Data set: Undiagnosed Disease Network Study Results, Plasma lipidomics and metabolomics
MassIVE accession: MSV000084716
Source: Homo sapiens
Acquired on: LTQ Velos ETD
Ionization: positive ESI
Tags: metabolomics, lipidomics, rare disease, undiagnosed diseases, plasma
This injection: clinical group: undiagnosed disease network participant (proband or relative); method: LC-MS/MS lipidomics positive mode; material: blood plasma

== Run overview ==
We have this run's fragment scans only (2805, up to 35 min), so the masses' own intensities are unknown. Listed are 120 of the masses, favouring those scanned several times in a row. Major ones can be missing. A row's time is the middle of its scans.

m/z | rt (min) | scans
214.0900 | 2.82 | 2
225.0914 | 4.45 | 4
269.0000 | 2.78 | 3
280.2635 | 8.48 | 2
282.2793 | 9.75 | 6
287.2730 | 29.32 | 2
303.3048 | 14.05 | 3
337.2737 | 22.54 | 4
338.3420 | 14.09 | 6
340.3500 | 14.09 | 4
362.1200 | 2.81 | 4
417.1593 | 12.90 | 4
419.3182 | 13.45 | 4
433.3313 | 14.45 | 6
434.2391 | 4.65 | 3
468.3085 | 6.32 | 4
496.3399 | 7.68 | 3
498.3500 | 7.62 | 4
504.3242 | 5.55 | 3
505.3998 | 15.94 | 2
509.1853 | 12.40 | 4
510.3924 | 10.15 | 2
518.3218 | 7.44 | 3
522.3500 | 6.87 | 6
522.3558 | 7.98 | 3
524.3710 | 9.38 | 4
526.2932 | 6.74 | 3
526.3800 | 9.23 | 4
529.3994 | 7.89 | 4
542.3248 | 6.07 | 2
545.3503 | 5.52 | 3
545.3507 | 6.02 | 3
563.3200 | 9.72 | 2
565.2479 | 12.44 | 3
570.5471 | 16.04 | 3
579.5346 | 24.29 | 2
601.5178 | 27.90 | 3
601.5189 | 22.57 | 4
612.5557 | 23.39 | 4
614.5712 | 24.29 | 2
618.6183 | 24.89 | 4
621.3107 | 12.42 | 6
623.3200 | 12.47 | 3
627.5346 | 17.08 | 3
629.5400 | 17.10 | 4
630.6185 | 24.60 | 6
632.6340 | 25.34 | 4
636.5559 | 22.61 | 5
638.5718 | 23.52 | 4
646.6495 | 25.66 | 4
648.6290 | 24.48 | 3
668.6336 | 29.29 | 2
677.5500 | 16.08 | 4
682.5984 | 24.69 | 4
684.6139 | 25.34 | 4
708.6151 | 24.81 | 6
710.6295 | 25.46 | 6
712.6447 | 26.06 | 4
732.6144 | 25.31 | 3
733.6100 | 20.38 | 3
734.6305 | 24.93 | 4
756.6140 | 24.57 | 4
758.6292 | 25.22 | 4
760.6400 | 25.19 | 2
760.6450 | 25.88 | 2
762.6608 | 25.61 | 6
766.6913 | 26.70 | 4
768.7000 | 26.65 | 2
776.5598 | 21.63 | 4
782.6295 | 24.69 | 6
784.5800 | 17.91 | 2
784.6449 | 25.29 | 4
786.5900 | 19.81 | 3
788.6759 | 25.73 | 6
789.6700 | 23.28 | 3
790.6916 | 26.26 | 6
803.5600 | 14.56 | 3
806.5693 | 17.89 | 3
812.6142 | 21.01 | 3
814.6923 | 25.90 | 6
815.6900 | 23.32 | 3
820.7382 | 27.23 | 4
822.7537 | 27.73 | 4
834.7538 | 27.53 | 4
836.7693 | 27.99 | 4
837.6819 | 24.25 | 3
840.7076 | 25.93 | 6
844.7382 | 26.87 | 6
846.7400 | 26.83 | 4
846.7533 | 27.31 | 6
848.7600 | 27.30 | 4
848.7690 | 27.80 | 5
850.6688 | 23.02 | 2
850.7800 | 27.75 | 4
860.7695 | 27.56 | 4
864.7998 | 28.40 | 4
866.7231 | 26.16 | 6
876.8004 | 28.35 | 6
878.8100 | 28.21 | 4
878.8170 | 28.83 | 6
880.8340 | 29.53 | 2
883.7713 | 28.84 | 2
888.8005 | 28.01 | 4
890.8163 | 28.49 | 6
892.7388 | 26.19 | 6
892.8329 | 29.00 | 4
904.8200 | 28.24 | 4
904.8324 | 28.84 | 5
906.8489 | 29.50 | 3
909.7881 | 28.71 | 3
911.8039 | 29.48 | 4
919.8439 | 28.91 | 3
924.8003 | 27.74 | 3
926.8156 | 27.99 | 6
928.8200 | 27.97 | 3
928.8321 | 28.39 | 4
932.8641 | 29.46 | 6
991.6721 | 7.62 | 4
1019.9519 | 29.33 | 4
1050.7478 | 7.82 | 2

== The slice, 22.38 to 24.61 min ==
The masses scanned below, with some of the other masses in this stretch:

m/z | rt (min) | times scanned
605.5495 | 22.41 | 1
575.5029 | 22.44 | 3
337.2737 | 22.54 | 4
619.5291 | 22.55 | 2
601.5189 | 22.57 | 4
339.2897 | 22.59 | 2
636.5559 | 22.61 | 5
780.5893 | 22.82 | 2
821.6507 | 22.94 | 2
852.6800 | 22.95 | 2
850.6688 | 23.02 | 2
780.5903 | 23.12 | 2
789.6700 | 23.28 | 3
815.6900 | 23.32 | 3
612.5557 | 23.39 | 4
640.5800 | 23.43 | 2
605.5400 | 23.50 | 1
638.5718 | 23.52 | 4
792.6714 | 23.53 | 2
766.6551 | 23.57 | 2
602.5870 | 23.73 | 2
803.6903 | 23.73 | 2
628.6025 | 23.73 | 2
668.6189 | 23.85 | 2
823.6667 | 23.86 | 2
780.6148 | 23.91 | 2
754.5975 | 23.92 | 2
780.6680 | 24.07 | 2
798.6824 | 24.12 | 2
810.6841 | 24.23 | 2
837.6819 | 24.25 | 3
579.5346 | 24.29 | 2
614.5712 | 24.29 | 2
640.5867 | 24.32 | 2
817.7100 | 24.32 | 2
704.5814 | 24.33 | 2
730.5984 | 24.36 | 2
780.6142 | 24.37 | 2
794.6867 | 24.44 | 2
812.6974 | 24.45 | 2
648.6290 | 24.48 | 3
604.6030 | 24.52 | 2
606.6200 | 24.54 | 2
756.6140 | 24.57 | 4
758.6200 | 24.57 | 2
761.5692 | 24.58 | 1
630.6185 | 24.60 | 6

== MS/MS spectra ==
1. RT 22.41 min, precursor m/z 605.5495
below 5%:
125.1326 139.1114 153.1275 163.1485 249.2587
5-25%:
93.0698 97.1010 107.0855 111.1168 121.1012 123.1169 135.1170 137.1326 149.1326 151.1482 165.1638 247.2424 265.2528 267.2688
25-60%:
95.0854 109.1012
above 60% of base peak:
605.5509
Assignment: C39H73O4+; most likely C39H74O5 as [M+H-H2O]+. No structure assigned.
Peak assignments: 93.0698: C7H9+; 95.0854: C7H11+; 97.1010: C7H13+; 107.0855: C8H11+; 109.1012: C8H13+; 111.1168: C8H15+; 121.1012: C9H13+; 123.1169: C9H15+; 125.1326: C9H17+; 135.1170: C10H15+; 137.1326: C10H17+; 149.1326: C11H17+; 151.1482: C11H19+; 153.1275: C10H17O+; 163.1485: C12H19+; 165.1638: C12H21+; 247.2424: C18H31+; 249.2587: C18H33+; 265.2528: C18H33O+; 267.2688: C18H35O+; 605.5509: C39H73O4+ precursor

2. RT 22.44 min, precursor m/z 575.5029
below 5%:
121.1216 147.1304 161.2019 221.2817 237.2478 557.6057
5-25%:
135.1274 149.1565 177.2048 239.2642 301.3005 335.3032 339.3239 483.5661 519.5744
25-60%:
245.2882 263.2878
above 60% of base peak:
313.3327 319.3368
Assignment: The ion is C37H67O4+. A better scan would help confirm this.

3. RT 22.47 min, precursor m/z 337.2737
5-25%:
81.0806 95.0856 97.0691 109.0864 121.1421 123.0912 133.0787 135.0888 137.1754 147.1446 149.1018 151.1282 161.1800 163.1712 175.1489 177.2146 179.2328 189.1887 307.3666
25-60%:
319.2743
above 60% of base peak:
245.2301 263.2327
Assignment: Best ion formula, uncertain: C21H37O3+.

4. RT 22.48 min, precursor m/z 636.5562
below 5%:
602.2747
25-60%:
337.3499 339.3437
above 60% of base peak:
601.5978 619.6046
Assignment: Reads as inorganic or metal-containing ion.

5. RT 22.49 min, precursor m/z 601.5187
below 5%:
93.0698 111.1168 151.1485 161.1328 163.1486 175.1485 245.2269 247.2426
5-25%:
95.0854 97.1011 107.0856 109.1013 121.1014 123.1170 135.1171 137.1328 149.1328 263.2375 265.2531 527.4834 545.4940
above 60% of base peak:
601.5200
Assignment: Best ion formula, uncertain: C39H69O4+.
Peak assignments: 93.0698: C7H9+; 95.0854: C7H11+; 97.1011: C7H13+; 107.0856: C8H11+; 109.1013: C8H13+; 111.1168: C8H15+; 121.1014: C9H13+; 123.1170: C9H15+; 135.1171: C10H15+; 137.1328: C10H17+; 149.1328: C11H17+; 151.1485: C11H19+; 161.1328: C12H17+; 163.1486: C12H19+; 175.1485: C13H19+; 245.2269: C18H29+; 247.2426: C18H31+; 263.2375: C18H31O+; 265.2531: C18H33O+; 527.4834: C36H63O2+ loss of C3H6O2; 545.4940: C36H65O3+ loss of C3H4O; 601.5200: C39H69O4+ precursor

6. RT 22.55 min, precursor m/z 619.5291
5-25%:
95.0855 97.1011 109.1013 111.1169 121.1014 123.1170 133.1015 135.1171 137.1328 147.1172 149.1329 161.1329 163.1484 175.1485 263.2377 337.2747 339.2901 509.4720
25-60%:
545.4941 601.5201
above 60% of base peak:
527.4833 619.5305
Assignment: C39H71O5+; most likely C39H70O5 as [M+H]+. No structure assigned.
Peak assignments: 95.0855: C7H11+; 97.1011: C7H13+; 109.1013: C8H13+; 111.1169: C8H15+; 121.1014: C9H13+; 123.1170: C9H15+; 133.1015: C10H13+; 135.1171: C10H15+; 137.1328: C10H17+; 147.1172: C11H15+; 149.1329: C11H17+; 161.1329: C12H17+; 163.1484: C12H19+; 175.1485: C13H19+; 263.2377: C18H31O+; 337.2747: C21H37O3+; 339.2901: C21H39O3+; 509.4720: C36H61O+; 527.4833: C36H63O2+ loss of C3H8O3; 545.4941: C36H65O3+ loss of C3H6O2; 601.5201: C39H69O4+ loss of H2O; 619.5305: C39H71O5+ precursor

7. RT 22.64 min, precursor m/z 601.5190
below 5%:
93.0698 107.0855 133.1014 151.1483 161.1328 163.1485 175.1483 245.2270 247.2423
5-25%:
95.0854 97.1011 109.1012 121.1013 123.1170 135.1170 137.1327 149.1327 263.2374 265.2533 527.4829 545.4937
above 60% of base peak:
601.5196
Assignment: Comes out with scan 6, and the two masses fit one molecule, C39H70O5, as [M+H]+ there and [M+H-H2O]+ here. So this ion is probably C39H69O4+.
Peak assignments: 93.0698: C7H9+; 95.0854: C7H11+; 97.1011: C7H13+; 107.0855: C8H11+; 109.1012: C8H13+; 121.1013: C9H13+; 123.1170: C9H15+; 133.1014: C10H13+; 135.1170: C10H15+; 137.1327: C10H17+; 149.1327: C11H17+; 151.1483: C11H19+; 161.1328: C12H17+; 163.1485: C12H19+; 175.1483: C13H19+; 245.2270: C18H29+; 247.2423: C18H31+; 263.2374: C18H31O+; 265.2533: C18H33O+; 527.4829: C36H63O2+ loss of C3H6O2; 545.4937: C36H65O3+ loss of C3H4O; 601.5196: C39H69O4+ precursor

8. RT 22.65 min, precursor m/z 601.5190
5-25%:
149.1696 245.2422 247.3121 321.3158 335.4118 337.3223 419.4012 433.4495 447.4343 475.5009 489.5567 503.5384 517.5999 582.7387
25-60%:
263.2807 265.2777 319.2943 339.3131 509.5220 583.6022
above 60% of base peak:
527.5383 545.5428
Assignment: Comes out with scan 6, and together they fit one molecule, C39H70O5, as [M+H]+ there and [M+H-H2O]+ here. So this ion is probably C39H69O4+.

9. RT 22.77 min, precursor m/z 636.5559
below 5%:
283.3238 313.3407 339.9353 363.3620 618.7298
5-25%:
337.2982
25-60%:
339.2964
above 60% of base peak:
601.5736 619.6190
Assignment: This mass peaks at the same time as that of scan 6, and the two masses fit one molecule, C39H70O5, as [M+H]+ there and [M+NH4]+ here. That would make the ion C39H74NO5+.

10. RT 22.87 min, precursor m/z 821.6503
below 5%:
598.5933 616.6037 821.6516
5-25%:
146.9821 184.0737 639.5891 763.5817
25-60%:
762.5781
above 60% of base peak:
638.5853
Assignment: C46H91N2NaO6P+; most likely C46H91N2O6P as [M+Na]+. No structure assigned.
Peak assignments: 146.9821: C2H5NaO4P+; 762.5781: C43H82NNaO6P+ loss of C3H9N; 821.6516: C46H91N2NaO6P+ precursor

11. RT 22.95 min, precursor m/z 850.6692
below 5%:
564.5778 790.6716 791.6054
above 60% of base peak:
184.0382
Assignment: The ion is C50H93NO7P+. A better scan would help confirm this.

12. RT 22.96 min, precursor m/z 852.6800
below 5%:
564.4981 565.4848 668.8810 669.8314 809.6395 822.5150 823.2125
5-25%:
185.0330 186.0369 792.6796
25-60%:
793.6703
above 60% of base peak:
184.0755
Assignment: C50H95NO7P+; most likely C50H94NO7P as [M+H]+. No structure assigned. A better scan would help confirm this.
Peak assignments: 184.0755: C12H10NO+; 792.6796: C49H93O5P+•; 793.6703: C48H92NO5P+•

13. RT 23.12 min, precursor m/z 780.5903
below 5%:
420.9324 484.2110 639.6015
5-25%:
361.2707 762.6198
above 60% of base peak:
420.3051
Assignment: Best ion formula, uncertain: C45H83NO7P+.

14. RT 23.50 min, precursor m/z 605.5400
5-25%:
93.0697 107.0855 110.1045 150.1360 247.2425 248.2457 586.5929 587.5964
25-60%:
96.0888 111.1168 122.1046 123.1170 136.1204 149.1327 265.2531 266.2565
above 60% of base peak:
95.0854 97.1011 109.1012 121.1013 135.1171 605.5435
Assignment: Small ions: 149.1327 C11H17+, 135.1171 C10H15+, 123.1170 C9H15+, 121.1013 C9H13+, 111.1168 C8H15+, 109.1012 C8H13+, 107.0855 C8H11+, 97.1011 C7H13+, 95.0854 C7H11+, 93.0697 C7H9+. Tentative formulas, best first: C41H69N2O+, score 0.15. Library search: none.

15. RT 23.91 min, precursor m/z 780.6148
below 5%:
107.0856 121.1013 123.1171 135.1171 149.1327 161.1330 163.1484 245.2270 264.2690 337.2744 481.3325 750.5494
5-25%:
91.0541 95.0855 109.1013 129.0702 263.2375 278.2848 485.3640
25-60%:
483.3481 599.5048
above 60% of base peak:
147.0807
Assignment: C49H82NO6+; most likely C49H78O6 as [M+NH4]+. No structure assigned.
Candidates for C49H78O6 [M+NH4]+, with the chance of each: CCCCCC=CCC=CCCCCCCCC(=O)OCC(COC(=O)CCCc1ccccc1)OC(=O)CCCCCCCC=CCC=CCCCCC (in silico) (0.06); CCCCCC=CCC=CCCCCCCCC(=O)OCC(COC(=O)CCCCCCCC=CCC=CCCCCC)OC(=O)CCCc1ccccc1 (in silico) (0.06); something else (0.88)
Peak assignments: 91.0541: C7H7+; 95.0855: C7H11+; 109.1013: C8H13+; 121.1013: C9H13+; 123.1171: C9H15+; 129.0702: C10H9+; 135.1171: C10H15+; 147.0807: C10H11O+; 263.2375: C18H31O+; 278.2848: C19H36N+; 337.2744: C21H37O3+; 481.3325: C31H45O4+; 483.3481: C31H47O4+; 485.3640: C31H49O4+; 599.5048: C39H67O4+

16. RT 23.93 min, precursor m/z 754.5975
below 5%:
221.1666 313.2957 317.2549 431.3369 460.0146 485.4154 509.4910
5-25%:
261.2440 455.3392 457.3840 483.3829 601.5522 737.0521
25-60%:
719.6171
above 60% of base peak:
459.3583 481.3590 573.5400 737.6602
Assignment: Best ion formula, uncertain: C47H80NO6+. A better scan would help confirm this.

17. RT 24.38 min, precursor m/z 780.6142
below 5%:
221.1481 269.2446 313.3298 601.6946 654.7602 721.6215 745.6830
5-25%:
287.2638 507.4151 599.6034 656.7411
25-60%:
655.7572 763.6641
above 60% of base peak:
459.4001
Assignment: Best ion formula, uncertain: C49H82NO6+. A better scan would help confirm this.

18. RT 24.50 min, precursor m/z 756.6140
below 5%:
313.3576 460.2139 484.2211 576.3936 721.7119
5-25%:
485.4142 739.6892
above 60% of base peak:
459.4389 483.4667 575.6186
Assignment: The ion is C47H82NO6+. A better scan would help confirm this.

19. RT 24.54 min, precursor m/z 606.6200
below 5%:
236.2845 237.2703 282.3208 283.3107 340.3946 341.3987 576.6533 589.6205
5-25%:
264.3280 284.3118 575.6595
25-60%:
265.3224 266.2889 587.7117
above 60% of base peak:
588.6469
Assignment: Best ion formula, uncertain: C40H80NO2+. A better scan would help confirm this. Some main peaks are unassigned, so the spectrum may be mixed.

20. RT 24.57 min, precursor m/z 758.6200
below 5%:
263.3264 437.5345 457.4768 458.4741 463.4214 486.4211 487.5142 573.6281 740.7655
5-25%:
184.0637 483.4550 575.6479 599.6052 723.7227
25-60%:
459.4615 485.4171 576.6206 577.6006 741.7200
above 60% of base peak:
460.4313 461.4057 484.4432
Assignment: Best ion formula, uncertain: C47H82NO6+. The selected precursor is its M+2 isotope peak.

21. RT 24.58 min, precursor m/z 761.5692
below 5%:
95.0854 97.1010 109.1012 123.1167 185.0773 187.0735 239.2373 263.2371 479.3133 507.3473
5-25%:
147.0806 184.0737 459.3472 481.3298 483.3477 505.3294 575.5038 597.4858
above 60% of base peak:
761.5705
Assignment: Small ions: 109.1012 C8H13+, 95.0854 C7H11+. Formula: undetermined. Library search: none.

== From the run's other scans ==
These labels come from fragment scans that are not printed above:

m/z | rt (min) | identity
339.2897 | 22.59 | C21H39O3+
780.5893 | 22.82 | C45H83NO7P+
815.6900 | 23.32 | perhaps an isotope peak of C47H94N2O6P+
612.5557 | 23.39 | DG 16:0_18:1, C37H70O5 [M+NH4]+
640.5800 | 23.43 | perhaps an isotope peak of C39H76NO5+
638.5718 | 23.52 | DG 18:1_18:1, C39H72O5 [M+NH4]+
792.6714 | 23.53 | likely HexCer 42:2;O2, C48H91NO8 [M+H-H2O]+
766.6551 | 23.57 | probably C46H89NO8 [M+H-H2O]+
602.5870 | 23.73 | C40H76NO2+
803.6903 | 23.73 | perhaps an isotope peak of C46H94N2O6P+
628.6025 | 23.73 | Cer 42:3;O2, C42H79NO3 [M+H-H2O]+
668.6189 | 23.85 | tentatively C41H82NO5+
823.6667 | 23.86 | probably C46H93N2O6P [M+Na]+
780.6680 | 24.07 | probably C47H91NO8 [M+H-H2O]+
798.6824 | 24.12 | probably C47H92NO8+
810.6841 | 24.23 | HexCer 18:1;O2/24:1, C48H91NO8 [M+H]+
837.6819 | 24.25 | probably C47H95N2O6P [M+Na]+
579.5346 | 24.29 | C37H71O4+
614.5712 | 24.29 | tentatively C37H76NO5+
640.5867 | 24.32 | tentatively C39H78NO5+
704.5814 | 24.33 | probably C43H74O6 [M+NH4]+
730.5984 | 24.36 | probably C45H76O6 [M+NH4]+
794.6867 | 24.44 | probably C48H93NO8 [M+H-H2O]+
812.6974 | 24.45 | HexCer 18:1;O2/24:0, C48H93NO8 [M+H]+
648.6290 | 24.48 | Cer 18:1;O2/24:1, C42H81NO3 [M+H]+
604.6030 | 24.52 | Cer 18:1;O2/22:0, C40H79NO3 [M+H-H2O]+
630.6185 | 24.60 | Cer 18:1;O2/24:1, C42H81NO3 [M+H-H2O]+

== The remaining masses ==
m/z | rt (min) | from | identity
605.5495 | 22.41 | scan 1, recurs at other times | probably C39H74O5 [M+H-H2O]+ (perhaps background, or a peak's tail)
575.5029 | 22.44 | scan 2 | probably C37H67O4+
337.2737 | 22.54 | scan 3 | tentatively C21H37O3+
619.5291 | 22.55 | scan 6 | probably C39H70O5 [M+H]+
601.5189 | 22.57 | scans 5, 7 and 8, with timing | probably [M+H-H2O]+ of the molecule that gives 619.5291 (C39H70O5)
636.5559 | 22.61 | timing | probably [M+NH4]+ of the molecule that gives 619.5291 (C39H70O5)
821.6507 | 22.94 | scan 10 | probably C46H91N2O6P [M+Na]+
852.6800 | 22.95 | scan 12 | probably C50H94NO7P [M+H]+
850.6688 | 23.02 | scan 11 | probably C50H93NO7P+
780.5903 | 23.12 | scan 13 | tentatively C45H83NO7P+
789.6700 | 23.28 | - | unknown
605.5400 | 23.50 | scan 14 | unknown
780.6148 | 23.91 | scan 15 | probably C49H78O6 [M+NH4]+
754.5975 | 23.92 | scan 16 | tentatively C47H80NO6+
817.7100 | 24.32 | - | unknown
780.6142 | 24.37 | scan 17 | tentatively C49H82NO6+
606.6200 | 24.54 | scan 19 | tentatively C40H80NO2+ (the spectrum may be mixed)
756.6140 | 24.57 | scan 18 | probably C47H82NO6+
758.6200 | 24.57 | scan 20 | perhaps an isotope peak of C47H82NO6+
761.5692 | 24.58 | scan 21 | unknown

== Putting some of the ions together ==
- At 22.55 min, 3 masses probably come from one molecule, C39H70O5: 619.5291 [M+H]+, 636.5559 [M+NH4]+ and 601.5189 [M+H-H2O]+.